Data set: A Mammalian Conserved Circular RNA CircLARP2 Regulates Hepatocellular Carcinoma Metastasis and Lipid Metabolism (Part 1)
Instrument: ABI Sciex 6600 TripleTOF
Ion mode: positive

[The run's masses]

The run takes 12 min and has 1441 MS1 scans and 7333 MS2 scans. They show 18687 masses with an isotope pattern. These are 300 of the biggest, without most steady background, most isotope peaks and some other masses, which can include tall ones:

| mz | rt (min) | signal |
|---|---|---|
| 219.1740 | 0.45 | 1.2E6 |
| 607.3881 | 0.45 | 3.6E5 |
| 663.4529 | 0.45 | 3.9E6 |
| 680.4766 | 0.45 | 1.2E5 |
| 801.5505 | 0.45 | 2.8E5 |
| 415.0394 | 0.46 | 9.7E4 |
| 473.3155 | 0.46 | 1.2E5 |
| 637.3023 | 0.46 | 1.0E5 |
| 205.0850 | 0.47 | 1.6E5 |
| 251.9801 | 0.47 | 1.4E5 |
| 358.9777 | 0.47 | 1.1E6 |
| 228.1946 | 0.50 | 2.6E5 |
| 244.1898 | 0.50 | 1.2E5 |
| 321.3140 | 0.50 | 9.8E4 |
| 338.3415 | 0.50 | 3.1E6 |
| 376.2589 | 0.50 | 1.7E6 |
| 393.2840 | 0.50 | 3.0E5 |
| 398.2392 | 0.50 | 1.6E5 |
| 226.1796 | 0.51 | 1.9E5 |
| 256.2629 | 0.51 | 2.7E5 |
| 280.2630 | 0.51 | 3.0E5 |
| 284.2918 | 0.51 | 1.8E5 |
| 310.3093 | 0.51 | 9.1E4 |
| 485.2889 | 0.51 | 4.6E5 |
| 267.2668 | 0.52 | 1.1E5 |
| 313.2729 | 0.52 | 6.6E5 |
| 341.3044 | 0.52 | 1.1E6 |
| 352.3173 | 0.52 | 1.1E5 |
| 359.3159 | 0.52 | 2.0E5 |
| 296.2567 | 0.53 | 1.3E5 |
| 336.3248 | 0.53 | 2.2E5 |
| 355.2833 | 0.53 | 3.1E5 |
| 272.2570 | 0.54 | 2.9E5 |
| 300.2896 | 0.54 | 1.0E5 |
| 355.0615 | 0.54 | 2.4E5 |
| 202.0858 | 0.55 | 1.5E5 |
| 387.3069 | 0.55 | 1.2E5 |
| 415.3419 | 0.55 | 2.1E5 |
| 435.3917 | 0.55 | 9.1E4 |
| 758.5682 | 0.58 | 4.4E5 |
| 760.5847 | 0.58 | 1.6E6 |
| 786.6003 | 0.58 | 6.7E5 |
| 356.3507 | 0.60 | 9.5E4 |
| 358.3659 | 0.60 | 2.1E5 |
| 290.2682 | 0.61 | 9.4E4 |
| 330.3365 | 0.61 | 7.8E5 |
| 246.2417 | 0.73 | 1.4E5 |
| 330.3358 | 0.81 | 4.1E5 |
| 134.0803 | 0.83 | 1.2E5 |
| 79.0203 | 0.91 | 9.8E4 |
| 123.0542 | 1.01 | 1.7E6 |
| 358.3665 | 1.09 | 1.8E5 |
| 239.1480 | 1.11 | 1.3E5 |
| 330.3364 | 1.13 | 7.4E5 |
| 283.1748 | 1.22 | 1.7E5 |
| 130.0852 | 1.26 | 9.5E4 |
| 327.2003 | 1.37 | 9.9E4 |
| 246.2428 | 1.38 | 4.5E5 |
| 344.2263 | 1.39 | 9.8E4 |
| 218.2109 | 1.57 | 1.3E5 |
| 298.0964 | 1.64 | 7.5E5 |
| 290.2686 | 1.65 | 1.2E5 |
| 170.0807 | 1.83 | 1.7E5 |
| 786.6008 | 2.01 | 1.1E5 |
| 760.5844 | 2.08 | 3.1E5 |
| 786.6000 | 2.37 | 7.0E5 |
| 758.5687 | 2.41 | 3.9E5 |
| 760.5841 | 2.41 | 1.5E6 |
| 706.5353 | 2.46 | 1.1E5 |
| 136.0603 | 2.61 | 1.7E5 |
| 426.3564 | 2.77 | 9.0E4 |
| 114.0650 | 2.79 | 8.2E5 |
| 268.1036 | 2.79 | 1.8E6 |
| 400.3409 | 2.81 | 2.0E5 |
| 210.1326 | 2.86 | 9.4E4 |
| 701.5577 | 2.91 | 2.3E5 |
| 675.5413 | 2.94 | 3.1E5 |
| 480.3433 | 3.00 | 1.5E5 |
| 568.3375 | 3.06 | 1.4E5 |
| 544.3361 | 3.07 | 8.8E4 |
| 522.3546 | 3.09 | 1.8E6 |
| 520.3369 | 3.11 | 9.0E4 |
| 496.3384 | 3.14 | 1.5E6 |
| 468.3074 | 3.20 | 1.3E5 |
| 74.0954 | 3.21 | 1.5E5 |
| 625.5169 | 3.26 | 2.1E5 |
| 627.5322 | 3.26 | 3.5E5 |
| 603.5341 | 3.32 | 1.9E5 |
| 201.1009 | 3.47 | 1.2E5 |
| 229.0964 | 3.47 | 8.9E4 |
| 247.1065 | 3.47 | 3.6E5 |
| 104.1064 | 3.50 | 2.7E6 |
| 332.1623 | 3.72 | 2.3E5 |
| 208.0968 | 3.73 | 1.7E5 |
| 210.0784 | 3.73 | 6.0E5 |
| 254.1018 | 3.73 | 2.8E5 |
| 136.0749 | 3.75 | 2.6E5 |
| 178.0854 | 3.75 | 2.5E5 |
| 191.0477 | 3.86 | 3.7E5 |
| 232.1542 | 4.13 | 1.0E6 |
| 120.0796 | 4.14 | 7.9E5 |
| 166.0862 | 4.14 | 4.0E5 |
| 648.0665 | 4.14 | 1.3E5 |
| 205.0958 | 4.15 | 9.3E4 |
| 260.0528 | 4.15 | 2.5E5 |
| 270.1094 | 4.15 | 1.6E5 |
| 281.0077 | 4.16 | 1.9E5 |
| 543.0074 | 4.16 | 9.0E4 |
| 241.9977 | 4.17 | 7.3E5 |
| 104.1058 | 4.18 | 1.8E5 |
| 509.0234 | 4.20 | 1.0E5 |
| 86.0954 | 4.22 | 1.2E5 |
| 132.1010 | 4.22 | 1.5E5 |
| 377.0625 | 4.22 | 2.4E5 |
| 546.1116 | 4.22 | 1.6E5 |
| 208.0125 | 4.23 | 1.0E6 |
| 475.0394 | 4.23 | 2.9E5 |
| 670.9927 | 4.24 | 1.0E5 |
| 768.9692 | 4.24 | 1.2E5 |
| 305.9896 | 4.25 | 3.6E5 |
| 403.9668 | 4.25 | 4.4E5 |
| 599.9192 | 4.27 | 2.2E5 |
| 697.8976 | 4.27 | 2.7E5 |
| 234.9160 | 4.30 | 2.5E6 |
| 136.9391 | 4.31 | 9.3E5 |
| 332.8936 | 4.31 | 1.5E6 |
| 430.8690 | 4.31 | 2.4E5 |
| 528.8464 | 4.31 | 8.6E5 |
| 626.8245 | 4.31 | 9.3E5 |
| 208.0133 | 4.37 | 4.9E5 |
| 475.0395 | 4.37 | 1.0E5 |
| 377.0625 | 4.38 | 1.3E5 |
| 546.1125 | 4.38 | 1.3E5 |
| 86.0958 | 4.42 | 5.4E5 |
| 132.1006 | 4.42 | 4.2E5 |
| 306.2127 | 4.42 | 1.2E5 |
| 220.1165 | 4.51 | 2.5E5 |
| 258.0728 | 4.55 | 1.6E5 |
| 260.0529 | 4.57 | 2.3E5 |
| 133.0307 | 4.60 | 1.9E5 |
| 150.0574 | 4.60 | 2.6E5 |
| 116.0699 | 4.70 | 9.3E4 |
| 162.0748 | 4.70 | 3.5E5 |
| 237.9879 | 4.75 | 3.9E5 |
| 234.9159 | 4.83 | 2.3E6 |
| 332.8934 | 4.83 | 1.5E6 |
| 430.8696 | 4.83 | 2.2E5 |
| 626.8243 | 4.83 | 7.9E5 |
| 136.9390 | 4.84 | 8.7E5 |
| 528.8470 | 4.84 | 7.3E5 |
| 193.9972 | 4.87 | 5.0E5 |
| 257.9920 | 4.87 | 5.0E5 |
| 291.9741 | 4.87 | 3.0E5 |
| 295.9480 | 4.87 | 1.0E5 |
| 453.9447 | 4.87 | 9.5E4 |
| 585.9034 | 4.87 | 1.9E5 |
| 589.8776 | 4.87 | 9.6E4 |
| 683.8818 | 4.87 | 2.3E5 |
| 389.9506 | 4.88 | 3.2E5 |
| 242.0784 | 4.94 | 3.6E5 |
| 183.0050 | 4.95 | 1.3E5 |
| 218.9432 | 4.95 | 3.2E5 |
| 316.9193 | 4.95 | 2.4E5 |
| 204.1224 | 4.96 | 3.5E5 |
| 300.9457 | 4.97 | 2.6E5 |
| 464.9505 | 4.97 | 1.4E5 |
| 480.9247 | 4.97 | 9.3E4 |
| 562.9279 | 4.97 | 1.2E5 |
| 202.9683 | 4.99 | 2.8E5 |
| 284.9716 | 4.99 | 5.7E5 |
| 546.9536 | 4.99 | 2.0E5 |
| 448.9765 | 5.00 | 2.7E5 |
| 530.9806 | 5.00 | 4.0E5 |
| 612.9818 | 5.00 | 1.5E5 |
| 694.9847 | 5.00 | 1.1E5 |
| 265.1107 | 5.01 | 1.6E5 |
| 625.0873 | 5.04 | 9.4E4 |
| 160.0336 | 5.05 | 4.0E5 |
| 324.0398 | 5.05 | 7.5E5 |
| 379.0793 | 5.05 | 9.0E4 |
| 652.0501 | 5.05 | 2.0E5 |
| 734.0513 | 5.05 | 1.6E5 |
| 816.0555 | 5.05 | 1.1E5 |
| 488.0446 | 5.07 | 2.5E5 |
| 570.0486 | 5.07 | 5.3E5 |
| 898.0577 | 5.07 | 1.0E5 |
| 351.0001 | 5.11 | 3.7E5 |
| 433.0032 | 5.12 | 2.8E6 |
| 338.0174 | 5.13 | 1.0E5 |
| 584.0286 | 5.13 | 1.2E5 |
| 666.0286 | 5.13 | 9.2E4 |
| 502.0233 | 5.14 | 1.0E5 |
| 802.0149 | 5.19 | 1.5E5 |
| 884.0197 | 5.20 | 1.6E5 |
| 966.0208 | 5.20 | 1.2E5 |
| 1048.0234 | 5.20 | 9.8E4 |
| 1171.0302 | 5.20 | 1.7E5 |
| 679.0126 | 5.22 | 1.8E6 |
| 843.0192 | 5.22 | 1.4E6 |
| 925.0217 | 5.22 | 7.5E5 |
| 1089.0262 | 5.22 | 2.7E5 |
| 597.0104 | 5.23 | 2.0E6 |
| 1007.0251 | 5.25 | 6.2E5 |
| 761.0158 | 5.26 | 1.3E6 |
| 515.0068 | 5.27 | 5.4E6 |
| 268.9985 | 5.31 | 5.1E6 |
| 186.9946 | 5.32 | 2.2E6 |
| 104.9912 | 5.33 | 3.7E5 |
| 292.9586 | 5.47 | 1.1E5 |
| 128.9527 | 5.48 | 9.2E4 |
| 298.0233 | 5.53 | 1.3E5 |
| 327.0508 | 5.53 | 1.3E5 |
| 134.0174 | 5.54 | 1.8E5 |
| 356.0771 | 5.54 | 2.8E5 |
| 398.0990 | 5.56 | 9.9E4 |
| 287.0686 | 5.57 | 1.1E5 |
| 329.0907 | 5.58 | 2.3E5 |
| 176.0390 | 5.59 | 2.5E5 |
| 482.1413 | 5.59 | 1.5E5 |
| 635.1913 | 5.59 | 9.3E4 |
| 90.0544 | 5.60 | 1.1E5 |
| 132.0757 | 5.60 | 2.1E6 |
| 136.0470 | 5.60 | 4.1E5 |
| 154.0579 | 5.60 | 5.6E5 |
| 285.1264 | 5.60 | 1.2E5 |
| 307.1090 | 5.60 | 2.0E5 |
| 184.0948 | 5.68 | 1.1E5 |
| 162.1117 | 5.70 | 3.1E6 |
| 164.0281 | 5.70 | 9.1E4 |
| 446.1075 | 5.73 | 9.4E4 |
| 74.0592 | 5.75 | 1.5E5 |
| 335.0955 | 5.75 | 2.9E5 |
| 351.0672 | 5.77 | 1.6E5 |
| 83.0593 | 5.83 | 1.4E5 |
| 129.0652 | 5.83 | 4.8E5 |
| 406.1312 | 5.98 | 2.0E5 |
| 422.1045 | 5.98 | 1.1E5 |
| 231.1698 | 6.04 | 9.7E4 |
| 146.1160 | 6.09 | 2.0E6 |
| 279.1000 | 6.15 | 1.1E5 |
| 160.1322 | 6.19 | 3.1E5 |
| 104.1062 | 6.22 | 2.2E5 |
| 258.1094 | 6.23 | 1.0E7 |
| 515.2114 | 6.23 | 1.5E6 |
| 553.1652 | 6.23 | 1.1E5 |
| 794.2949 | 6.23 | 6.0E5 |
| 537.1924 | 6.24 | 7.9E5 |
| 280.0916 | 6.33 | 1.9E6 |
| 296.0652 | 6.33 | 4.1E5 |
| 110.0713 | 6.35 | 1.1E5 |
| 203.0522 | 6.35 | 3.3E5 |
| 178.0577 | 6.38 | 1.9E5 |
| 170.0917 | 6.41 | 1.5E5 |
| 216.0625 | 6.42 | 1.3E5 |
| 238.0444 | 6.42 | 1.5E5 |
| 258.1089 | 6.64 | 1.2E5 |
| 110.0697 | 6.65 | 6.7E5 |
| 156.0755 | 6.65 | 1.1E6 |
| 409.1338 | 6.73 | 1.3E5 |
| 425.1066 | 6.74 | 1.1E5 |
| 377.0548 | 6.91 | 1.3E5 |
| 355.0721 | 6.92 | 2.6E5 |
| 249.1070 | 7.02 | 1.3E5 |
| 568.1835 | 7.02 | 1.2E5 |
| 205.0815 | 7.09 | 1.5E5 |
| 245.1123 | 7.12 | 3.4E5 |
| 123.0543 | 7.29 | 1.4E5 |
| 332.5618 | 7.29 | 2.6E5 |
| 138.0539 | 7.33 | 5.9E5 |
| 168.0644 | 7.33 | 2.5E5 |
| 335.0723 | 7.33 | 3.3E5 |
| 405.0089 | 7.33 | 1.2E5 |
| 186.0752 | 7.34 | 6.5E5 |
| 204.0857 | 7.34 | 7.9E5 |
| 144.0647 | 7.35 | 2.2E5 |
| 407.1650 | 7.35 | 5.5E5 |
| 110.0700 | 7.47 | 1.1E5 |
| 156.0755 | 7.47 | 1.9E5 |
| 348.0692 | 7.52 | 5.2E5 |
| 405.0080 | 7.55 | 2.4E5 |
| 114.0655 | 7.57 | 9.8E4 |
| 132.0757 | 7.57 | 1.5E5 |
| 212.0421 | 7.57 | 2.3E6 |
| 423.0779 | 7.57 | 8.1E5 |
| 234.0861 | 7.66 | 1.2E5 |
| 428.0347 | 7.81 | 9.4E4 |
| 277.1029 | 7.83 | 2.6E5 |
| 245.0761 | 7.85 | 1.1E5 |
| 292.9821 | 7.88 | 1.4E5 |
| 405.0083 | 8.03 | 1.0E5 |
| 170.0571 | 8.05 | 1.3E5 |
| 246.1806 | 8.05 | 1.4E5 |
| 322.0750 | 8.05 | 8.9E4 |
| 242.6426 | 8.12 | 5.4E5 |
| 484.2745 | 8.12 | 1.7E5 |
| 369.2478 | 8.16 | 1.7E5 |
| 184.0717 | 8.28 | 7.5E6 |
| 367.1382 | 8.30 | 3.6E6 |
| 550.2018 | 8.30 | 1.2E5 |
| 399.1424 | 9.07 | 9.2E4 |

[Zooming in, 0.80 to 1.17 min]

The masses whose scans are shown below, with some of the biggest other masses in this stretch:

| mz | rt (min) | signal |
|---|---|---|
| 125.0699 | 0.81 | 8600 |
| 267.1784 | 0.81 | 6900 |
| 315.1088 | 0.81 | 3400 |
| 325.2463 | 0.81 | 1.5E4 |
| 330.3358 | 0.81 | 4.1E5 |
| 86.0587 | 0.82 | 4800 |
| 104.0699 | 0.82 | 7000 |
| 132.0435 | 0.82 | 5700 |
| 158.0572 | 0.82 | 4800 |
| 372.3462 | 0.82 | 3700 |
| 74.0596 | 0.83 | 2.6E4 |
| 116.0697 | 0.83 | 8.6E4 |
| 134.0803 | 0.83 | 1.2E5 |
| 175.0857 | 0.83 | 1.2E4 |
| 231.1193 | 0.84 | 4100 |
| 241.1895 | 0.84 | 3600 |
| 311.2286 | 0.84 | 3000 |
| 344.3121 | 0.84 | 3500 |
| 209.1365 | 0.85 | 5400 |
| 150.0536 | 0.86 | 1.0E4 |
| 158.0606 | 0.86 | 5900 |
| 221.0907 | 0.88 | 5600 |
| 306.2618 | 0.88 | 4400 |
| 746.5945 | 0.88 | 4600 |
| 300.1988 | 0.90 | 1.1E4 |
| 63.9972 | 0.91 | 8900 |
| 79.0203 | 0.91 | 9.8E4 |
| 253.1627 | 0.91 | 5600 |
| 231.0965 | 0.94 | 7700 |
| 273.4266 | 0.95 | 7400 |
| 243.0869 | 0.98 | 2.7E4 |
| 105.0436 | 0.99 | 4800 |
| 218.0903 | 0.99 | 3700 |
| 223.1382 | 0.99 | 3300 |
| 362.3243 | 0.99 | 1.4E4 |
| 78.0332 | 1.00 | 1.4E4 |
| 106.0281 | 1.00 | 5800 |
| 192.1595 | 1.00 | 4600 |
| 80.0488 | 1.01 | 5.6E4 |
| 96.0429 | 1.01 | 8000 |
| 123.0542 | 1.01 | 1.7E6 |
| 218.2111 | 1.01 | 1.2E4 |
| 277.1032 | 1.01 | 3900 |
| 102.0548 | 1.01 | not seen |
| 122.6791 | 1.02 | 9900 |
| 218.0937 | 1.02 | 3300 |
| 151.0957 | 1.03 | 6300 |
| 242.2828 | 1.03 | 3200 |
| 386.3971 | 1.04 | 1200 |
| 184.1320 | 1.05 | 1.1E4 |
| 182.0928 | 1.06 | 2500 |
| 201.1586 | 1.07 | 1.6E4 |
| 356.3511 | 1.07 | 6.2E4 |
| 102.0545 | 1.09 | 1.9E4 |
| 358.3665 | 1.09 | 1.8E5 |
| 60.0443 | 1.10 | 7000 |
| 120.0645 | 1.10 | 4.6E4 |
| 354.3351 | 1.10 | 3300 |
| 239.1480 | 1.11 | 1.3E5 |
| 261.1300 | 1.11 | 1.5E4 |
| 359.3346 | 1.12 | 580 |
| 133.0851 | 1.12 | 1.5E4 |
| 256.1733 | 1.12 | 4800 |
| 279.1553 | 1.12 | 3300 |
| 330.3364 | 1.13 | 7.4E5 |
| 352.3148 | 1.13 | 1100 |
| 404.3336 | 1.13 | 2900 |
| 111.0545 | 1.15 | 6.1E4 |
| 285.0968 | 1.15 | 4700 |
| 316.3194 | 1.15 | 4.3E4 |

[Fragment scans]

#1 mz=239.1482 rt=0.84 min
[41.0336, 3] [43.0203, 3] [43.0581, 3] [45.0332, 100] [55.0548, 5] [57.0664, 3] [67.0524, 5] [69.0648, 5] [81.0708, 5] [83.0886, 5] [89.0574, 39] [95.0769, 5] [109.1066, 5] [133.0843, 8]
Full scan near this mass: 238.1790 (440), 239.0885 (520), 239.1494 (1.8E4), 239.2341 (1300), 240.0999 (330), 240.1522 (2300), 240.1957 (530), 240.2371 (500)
[M+H]+ of C10H22O6, probably pentaethylene glycol, OCCOCCOCCOCCOCCO. This scan alone may not settle the call. Estimated probability 0.76.
Peak assignments:
81.0708 C6H9+
55.0548 C4H7+
45.0332 C2H5O+
Possible structures for C10H22O6 [M+H]+ (probability):
pentaethylene glycol, OCCOCCOCCOCCOCCO 76%
not listed 24%

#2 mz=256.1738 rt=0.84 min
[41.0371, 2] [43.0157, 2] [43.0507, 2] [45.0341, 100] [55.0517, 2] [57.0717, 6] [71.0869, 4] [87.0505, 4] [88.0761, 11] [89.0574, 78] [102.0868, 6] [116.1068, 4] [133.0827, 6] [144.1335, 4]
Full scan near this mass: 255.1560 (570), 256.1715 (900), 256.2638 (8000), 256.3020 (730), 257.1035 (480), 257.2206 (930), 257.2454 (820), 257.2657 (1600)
Appears at about the same time as scan 1, and the two masses fit one molecule, C10H22O6, as [M+H]+ there and [M+NH4]+ here. Tentatively pentaethylene glycol, OCCOCCOCCOCCOCCO or a related isomer (C10H22O6, [M+NH4]+). This ion alone may not settle the call. Estimated probability 0.51. The spectrum may be mixed.
Peak assignments:
71.0869 C5H11+
45.0341 C2H5O+

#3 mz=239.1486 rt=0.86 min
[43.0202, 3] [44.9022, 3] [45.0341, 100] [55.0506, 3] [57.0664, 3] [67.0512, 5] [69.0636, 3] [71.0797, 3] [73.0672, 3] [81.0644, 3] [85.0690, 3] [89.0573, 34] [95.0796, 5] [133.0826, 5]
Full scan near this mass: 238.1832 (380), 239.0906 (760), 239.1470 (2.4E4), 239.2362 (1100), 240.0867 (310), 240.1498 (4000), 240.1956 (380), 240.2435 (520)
Ion C10H23O6+, likely [M+H]+ of C10H22O6; structure open. This scan alone may not settle the call. Estimated probability 0.92.
Peak assignments:
45.0341 C2H5O+
Possible structures for C10H22O6 [M+H]+ (probability):
pentaethylene glycol, OCCOCCOCCOCCOCCO 46%
not listed 54%

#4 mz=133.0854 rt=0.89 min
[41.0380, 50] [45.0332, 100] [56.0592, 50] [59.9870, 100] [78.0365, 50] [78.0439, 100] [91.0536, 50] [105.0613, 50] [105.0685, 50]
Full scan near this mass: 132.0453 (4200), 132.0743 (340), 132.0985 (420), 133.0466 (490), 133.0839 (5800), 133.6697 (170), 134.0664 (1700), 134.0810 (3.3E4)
The ion is C6H13O3+. Possibly formed in the source. Some main peaks are unassigned, so the spectrum may be mixed.

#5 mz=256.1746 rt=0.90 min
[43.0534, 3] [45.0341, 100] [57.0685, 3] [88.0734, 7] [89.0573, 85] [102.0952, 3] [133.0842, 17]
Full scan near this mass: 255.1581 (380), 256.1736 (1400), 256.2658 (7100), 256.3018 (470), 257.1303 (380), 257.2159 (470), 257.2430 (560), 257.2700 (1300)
Appears at about the same time as scan 1, and the two masses fit one molecule, C10H22O6, as [M+H]+ there and [M+NH4]+ here. So this ion is probably C10H26NO6+.

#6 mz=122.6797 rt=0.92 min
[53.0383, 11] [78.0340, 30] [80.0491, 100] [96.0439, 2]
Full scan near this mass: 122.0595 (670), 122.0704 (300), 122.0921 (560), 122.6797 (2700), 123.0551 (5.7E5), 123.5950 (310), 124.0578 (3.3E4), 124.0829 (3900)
Formula: undetermined. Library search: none. The spectrum may be mixed.

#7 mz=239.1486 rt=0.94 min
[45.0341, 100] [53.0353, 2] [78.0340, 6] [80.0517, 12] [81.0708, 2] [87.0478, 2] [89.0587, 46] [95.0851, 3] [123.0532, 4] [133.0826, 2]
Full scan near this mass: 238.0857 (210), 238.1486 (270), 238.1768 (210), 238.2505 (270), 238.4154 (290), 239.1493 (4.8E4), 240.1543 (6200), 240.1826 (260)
Tentatively pentaethylene glycol, OCCOCCOCCOCCOCCO (C10H22O6, [M+H]+). Estimated probability 0.64.
Peak assignments:
89.0587 C4H9O2+
45.0341 C2H5O+
Possible structures for C10H22O6 [M+H]+ (probability):
pentaethylene glycol, OCCOCCOCCOCCOCCO 64%
not listed 36%

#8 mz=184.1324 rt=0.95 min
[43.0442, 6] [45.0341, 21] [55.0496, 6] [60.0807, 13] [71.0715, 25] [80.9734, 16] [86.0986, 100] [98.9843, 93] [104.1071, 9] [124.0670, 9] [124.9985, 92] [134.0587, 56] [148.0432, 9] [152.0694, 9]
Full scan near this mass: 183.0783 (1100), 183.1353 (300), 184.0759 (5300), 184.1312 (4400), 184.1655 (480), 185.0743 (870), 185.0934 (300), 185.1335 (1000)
Best ion formula, uncertain: C10H18NO2+. This scan alone may not settle the call. Some main peaks are unassigned, so the spectrum may be mixed. The spectrum may be mixed.

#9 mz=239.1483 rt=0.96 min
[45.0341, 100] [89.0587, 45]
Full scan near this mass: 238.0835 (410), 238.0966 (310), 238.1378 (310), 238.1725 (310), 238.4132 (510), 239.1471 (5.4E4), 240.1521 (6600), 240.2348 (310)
[M+H]+ of C10H22O6, probably pentaethylene glycol, OCCOCCOCCOCCOCCO. Estimated probability 0.76.
Peak assignments:
89.0587 C4H9O2+
45.0341 C2H5O+
Possible structures for C10H22O6 [M+H]+ (probability):
pentaethylene glycol, OCCOCCOCCOCCOCCO 76%
not listed 24%

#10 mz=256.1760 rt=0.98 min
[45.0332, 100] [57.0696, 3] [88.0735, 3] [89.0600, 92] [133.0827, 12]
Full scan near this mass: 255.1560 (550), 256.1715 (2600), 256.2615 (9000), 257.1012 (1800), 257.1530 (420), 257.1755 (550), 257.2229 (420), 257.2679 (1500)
Appears at about the same time as scan 1, and the two masses fit one molecule, C10H22O6, as [M+H]+ there and [M+NH4]+ here. So this ion is probably C10H26NO6+.
Peak assignments:
89.0600 C4H9O2+
45.0332 C2H5O+
Possible structures for C10H22O6 [M+NH4]+ (probability):
pentaethylene glycol, OCCOCCOCCOCCOCCO 16%
not listed 84%

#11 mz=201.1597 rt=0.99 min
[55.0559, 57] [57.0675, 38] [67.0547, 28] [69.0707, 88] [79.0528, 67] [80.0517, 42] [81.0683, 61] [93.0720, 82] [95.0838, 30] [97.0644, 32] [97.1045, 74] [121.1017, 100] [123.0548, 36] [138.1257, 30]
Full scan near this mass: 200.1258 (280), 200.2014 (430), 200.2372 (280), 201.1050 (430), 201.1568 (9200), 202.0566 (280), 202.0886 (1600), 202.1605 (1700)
Best ion formula, uncertain: C10H21N2O2+. This ion alone may not settle the call. Some main peaks are unassigned, so the spectrum may be mixed.

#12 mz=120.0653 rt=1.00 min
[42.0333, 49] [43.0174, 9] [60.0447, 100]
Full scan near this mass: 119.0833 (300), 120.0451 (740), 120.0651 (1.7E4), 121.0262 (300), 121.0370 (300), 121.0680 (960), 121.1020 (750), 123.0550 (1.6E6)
Tentatively COC(=O)C(N)CO (C4H9NO3, [M+H]+). Estimated probability 0.62.
Peak assignments:
60.0447 C2H6NO+ (C2H4O2 lost)
43.0174 C2H3O+ (C2H7NO2 lost)
42.0333 C2H4N+ (C2H6O3 lost)
Possible structures for C4H9NO3 [M+H]+ (probability):
COC(=O)C(N)CO 62%
not listed 38%

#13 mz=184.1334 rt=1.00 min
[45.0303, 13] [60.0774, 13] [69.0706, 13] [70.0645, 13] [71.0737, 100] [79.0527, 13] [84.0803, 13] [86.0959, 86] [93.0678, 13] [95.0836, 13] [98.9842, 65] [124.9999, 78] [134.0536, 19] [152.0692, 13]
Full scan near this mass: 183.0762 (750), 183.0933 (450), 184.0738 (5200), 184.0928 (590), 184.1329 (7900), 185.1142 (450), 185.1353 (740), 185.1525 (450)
Best ion formula, uncertain: C10H18NO2+. This scan alone may not settle the call. Some main peaks are unassigned, so the spectrum may be mixed.

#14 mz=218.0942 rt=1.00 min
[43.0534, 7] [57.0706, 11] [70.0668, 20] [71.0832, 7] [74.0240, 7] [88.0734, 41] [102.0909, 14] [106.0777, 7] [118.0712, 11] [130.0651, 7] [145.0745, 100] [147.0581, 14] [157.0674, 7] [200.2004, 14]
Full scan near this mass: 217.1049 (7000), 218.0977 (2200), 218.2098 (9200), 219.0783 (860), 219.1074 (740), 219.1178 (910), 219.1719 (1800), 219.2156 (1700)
Small ions: 130.0651 C9H8N+, 74.0240 C2H4NO2+, 57.0706 C4H9+, 43.0534 C3H7+. Formula: undetermined. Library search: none.

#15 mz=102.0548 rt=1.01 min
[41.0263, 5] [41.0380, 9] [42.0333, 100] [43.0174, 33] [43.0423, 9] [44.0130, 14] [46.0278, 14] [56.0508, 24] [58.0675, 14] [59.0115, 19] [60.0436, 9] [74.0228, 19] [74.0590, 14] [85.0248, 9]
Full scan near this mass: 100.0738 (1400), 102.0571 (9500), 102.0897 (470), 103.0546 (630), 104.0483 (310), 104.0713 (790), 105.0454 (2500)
Ion C4H8NO2+, likely [M+H]+ of C4H7NO2; structure open. Estimated probability 0.72.
Peak assignments:
74.0590 C3H8NO+ (CO lost)
74.0228 C2H4NO2+ (C2H4 lost)
60.0436 C2H6NO+ (C2H2O lost)
59.0115 C2H3O2+ (C2H5N lost)
56.0508 C3H6N+ (CH2O2 lost)
46.0278 CH4NO+ (C3H4O lost)
44.0130 CH2NO+ (C3H6O lost)
43.0174 C2H3O+ (C2H5NO lost)
42.0333 C2H4N+ (C2H4O2 lost)
41.0380 C3H5+ (CH3NO2 lost)

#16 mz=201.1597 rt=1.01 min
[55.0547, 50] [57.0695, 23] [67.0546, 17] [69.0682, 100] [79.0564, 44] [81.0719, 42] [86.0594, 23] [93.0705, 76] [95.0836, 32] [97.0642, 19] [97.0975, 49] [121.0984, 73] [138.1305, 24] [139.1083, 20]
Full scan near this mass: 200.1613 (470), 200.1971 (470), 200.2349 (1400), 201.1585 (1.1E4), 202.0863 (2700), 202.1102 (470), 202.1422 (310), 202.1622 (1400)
Ion C10H21N2O2+, likely [M+H]+ of C10H20N2O2; structure open. Estimated probability 0.94. Likely class: Fatty Acyls.
Peak assignments:
121.0984 C4H13N2O2+ (C6H8 lost)
97.0642 C6H9O+
93.0705 C7H9+
86.0594 C4H8NO+
67.0546 C5H7+
57.0695 C4H9+
55.0547 C4H7+
Possible structures for C10H20N2O2 [M+H]+ (probability):
decanediamide, NC(=O)CCCCCCCCC(N)=O 48%
not listed 52%

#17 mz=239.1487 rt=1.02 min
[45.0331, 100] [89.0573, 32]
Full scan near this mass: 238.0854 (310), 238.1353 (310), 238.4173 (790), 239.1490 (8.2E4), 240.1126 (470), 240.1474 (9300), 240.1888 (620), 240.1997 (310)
Tentatively pentaethylene glycol, OCCOCCOCCOCCOCCO (C10H22O6, [M+H]+). Estimated probability 0.66.
Peak assignments:
45.0331 C2H5O+
Possible structures for C10H22O6 [M+H]+ (probability):
pentaethylene glycol, OCCOCCOCCOCCOCCO 66%
not listed 34%

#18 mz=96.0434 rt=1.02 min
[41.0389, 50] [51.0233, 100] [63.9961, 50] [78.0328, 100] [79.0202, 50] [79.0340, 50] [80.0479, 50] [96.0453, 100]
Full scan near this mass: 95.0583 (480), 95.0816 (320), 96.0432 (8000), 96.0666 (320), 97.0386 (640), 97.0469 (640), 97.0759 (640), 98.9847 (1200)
Best ion formula, uncertain: C5H6NO+. Possibly formed in the source. Estimated probability 0.62.
Peak assignments:
96.0453 precursor
78.0328 C5H4N+ (H2O lost)
51.0233 C4H3+ (CH3NO lost)
41.0389 C3H5+ (C2HNO lost)

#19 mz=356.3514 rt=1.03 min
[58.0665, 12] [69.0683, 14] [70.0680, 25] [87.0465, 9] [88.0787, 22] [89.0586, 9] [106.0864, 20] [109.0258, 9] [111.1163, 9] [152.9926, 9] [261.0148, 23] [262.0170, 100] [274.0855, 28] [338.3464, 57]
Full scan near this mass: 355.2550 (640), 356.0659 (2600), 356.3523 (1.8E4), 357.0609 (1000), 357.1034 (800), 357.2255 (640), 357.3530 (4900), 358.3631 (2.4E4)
Small ions: 111.1163 C8H15+, 106.0864 C4H12NO2+, 89.0586 C4H9O2+, 58.0665 C3H8N+. Formula: undetermined. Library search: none.

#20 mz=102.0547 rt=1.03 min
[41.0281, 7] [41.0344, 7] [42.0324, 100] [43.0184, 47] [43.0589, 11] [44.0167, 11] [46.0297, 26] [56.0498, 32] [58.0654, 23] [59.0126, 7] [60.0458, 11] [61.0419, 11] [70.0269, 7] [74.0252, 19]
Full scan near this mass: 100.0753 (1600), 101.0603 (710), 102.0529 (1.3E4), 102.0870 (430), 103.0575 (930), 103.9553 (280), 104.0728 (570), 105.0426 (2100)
Best ion formula, uncertain: C4H8NO2+. Estimated probability 0.52.
Peak assignments:
59.0126 C2H3O2+ (C2H5N lost)
58.0654 C3H8N+ (CO2 lost)
56.0498 C3H6N+ (CH2O2 lost)
46.0297 CH4NO+ (C3H4O lost)
43.0184 C2H3O+ (C2H5NO lost)
42.0324 C2H4N+ (C2H4O2 lost)
Possible structures for C4H7NO2 [M+H]+ (probability):
Homoserine lactone, NC1CCOC1=O 14%
not listed 86%

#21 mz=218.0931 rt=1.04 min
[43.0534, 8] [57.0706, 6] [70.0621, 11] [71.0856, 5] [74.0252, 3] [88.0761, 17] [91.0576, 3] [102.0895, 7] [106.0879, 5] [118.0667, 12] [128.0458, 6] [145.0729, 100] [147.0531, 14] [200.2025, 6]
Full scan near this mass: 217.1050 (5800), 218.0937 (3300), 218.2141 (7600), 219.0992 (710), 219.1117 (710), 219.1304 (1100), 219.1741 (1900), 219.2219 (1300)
Best ion formula, uncertain: C11H12N3O2+. This scan alone may not settle the call. Some main peaks are unassigned, so the spectrum may be mixed. The spectrum may be mixed.

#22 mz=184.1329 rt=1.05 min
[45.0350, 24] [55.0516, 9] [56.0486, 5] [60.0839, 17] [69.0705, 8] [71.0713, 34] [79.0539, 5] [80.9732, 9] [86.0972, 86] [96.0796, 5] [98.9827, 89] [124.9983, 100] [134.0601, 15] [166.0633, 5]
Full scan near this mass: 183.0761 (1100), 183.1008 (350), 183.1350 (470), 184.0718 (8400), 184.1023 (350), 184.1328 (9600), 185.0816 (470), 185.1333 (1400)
Best ion formula, uncertain: C10H18NO2+. This scan alone may not settle the call. Some main peaks are unassigned, so the spectrum may be mixed.

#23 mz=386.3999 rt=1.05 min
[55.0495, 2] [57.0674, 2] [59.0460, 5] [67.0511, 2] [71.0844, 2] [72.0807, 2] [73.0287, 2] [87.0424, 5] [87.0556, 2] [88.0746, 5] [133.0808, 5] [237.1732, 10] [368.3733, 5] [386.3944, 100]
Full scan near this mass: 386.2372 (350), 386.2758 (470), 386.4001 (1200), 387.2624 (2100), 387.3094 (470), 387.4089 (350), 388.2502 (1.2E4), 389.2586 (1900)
Small ions: 88.0746 C4H10NO+, 87.0556 C3H7N2O+, 73.0287 C3H5O2+, 72.0807 C4H10N+, 71.0844 C5H11+. Formula: undetermined. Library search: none.

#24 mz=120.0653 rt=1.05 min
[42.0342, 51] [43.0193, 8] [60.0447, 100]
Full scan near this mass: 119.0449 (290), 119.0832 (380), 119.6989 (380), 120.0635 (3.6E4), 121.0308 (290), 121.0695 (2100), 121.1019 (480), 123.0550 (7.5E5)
Tentatively COC(=O)C(N)CO (C4H9NO3, [M+H]+). Estimated probability 0.62. Likely class: Carboxylic acids and derivatives.
Peak assignments:
60.0447 C2H6NO+ (C2H4O2 lost)
43.0193 C2H3O+ (C2H7NO2 lost)
42.0342 C2H4N+ (C2H6O3 lost)
Possible structures for C4H9NO3 [M+H]+ (probability):
COC(=O)C(N)CO 62%
not listed 38%

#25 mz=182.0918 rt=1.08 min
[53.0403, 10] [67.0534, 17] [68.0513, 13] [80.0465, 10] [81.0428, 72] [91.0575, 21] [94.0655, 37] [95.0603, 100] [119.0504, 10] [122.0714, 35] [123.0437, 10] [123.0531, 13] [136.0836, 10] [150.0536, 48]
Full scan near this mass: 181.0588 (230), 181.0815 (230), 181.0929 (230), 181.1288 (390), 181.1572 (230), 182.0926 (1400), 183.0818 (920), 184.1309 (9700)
Best ion formula, uncertain: C8H12N3O2+. Estimated probability 0.57.
Peak assignments:
123.0437 C7H7O2+ (CH5N3 lost)
122.0714 C6H8N3+ (C2H4O2 lost)
95.0603 C5H7N2+ (C3H5NO2 lost)
94.0655 C6H8N+ (C2H4N2O2 lost)
67.0534 C5H7+

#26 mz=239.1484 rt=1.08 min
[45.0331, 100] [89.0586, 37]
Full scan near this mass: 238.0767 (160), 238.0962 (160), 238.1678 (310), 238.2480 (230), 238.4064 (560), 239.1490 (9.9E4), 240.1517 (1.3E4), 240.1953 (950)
Tentatively pentaethylene glycol, OCCOCCOCCOCCOCCO (C10H22O6, [M+H]+). Estimated probability 0.66.
Peak assignments:
89.0586 C4H9O2+
45.0331 C2H5O+
Possible structures for C10H22O6 [M+H]+ (probability):
pentaethylene glycol, OCCOCCOCCOCCOCCO 66%
not listed 34%

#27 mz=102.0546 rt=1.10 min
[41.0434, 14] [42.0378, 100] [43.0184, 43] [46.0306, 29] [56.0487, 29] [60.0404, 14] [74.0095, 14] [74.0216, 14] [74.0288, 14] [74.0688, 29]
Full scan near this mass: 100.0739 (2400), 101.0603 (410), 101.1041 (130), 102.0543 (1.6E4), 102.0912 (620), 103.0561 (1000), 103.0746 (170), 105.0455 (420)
Ion C4H8NO2+, likely [M+H]+ of C4H7NO2; structure open. Some main peaks are unassigned, so the spectrum may be mixed.

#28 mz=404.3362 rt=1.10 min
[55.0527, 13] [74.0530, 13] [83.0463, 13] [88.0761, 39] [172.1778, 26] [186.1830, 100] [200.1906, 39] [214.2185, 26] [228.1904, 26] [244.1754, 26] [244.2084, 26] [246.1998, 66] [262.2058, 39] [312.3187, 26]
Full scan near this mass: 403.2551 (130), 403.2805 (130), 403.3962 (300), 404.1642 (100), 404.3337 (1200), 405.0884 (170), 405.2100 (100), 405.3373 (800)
Small ions: 88.0761 C4H10NO+. Formula: undetermined. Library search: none.

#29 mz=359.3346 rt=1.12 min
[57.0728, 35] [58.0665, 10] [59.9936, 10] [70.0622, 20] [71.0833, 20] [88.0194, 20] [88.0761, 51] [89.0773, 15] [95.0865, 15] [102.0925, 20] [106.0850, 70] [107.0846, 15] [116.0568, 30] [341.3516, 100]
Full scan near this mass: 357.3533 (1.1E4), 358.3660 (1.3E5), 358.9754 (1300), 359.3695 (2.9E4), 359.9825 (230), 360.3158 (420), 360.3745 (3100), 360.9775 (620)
Small ions: 106.0850 C4H12NO2+, 102.0925 C5H12NO+, 95.0865 C7H11+, 88.0761 C4H10NO+, 58.0665 C3H8N+. Formula: undetermined. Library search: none.

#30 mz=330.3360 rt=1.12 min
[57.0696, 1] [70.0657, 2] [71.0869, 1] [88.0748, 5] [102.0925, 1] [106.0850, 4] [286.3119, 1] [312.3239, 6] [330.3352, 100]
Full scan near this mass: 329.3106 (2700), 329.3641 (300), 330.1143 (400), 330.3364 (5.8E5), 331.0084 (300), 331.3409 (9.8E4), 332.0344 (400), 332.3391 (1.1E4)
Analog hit: Lauryldiethanolamine | CCCCCCCCCCCCN(CCO)CCO | [M+H]+ | delta +56.0626 | +C4H8. Ion C20H44NO2+, neutral C20H43NO2. Suggests C4H8 more (longer chain). Treat the relationship as a lead only.
Peak assignments:
330.3352 precursor
312.3239 C20H42NO+ (H2O lost)
286.3119 C18H40NO+ (C2H4O lost)
106.0850 C4H12NO2+
102.0925 C5H12NO+
88.0748 C4H10NO+
71.0869 C5H11+
70.0657 C4H8N+
57.0696 C4H9+

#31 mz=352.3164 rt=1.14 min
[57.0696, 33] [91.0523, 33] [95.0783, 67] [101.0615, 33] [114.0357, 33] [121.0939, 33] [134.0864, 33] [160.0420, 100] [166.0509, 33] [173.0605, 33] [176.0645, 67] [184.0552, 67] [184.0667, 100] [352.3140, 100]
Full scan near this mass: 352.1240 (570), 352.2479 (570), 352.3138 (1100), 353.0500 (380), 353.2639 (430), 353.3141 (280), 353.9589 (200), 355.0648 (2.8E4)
The ion is C20H43NNaO2+. This ion alone may not settle the call. The spectrum may be mixed.

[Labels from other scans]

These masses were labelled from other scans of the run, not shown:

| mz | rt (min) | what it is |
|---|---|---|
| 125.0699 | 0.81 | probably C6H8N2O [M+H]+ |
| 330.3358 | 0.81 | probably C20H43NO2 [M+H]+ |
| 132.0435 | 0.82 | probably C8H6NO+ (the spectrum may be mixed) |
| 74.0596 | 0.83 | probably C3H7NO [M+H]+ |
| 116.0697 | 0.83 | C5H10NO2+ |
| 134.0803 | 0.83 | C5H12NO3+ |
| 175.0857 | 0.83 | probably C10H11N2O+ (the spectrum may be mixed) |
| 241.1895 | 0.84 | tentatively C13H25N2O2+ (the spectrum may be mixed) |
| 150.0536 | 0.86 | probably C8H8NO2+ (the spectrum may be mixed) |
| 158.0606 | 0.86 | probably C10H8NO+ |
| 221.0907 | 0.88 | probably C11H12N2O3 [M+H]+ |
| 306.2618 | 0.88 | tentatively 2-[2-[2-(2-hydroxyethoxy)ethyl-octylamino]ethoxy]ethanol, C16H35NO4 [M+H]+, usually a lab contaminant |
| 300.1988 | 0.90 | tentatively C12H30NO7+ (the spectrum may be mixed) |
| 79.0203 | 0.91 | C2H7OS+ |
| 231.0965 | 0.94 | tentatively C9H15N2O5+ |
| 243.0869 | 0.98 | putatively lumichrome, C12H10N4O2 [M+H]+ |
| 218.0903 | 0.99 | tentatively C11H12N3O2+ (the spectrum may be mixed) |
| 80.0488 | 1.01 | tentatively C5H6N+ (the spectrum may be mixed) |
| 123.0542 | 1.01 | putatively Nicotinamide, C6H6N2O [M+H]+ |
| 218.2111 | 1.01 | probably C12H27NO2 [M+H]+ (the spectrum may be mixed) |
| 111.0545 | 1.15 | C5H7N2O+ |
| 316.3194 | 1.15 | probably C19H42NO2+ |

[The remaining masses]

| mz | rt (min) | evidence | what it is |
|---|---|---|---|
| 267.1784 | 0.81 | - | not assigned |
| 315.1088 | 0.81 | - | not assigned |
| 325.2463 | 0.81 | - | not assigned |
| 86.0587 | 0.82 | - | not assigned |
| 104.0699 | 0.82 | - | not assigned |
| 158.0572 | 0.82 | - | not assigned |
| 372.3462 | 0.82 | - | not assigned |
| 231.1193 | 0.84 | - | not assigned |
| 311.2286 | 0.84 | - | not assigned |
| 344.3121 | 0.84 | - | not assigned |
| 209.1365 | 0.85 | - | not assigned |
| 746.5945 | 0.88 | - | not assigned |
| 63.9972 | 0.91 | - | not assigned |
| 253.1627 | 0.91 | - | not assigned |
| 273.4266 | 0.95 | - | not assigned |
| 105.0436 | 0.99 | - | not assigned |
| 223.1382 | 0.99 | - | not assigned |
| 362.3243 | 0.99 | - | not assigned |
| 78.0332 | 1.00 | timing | probably an in-source fragment of the molecule that gives 96.0429 (tentatively C5H6NO+) |
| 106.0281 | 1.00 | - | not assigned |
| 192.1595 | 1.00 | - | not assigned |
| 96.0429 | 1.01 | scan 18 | tentatively C5H6NO+ |
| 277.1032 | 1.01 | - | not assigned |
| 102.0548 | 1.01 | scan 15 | probably C4H7NO2 [M+H]+ (not in the survey scan, so doubtful) |
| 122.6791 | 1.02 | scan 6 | not assigned |
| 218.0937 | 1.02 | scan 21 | tentatively C11H12N3O2+ (the spectrum may be mixed) |
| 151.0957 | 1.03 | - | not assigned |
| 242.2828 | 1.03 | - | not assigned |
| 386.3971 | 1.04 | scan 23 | not assigned |
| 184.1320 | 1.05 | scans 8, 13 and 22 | tentatively C10H18NO2+ (the spectrum may be mixed) |
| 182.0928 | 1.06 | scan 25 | tentatively C8H12N3O2+ |
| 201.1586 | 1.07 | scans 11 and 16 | probably C10H20N2O2 [M+H]+ |
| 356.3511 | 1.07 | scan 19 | not assigned |
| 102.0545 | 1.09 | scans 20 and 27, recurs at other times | probably C4H7NO2 [M+H]+ (the spectrum may be mixed) (perhaps background, or a peak's tail) |
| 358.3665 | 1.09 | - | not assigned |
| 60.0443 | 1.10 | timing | probably an in-source fragment of the molecule that gives 120.0645 (tentatively COC(=O)C(N)CO) |
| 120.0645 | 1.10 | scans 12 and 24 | tentatively COC(=O)C(N)CO, C4H9NO3 [M+H]+ |
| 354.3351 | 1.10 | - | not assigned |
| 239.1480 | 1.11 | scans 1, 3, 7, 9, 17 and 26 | likely pentaethylene glycol, C10H22O6 [M+H]+, usually a lab contaminant |
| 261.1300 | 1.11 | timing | probably [M+Na]+ of the molecule that gives 239.1480 (likely pentaethylene glycol), usually a lab contaminant |
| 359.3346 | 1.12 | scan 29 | not assigned |
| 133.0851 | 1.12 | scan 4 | probably C6H13O3+ (the spectrum may be mixed) |
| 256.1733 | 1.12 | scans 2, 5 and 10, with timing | probably [M+NH4]+ of the molecule that gives 239.1480 (likely pentaethylene glycol), usually a lab contaminant |
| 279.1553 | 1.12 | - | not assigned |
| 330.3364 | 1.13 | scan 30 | probably C20H43NO2 [M+H]+ |
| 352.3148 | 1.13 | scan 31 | probably C20H43NNaO2+ (the spectrum may be mixed) |
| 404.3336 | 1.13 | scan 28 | not assigned |
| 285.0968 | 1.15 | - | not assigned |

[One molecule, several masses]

- At 1.10 min, 2 masses probably come from one molecule, tentatively COC(=O)C(N)CO (C4H9NO3): 120.0645 [M+H]+ and 60.0443 fragment.
- At 1.11 min, 3 masses probably come from one molecule, likely pentaethylene glycol (C10H22O6), usually a lab contaminant: 239.1480 [M+H]+, 261.1300 [M+Na]+ and 256.1733 [M+NH4]+.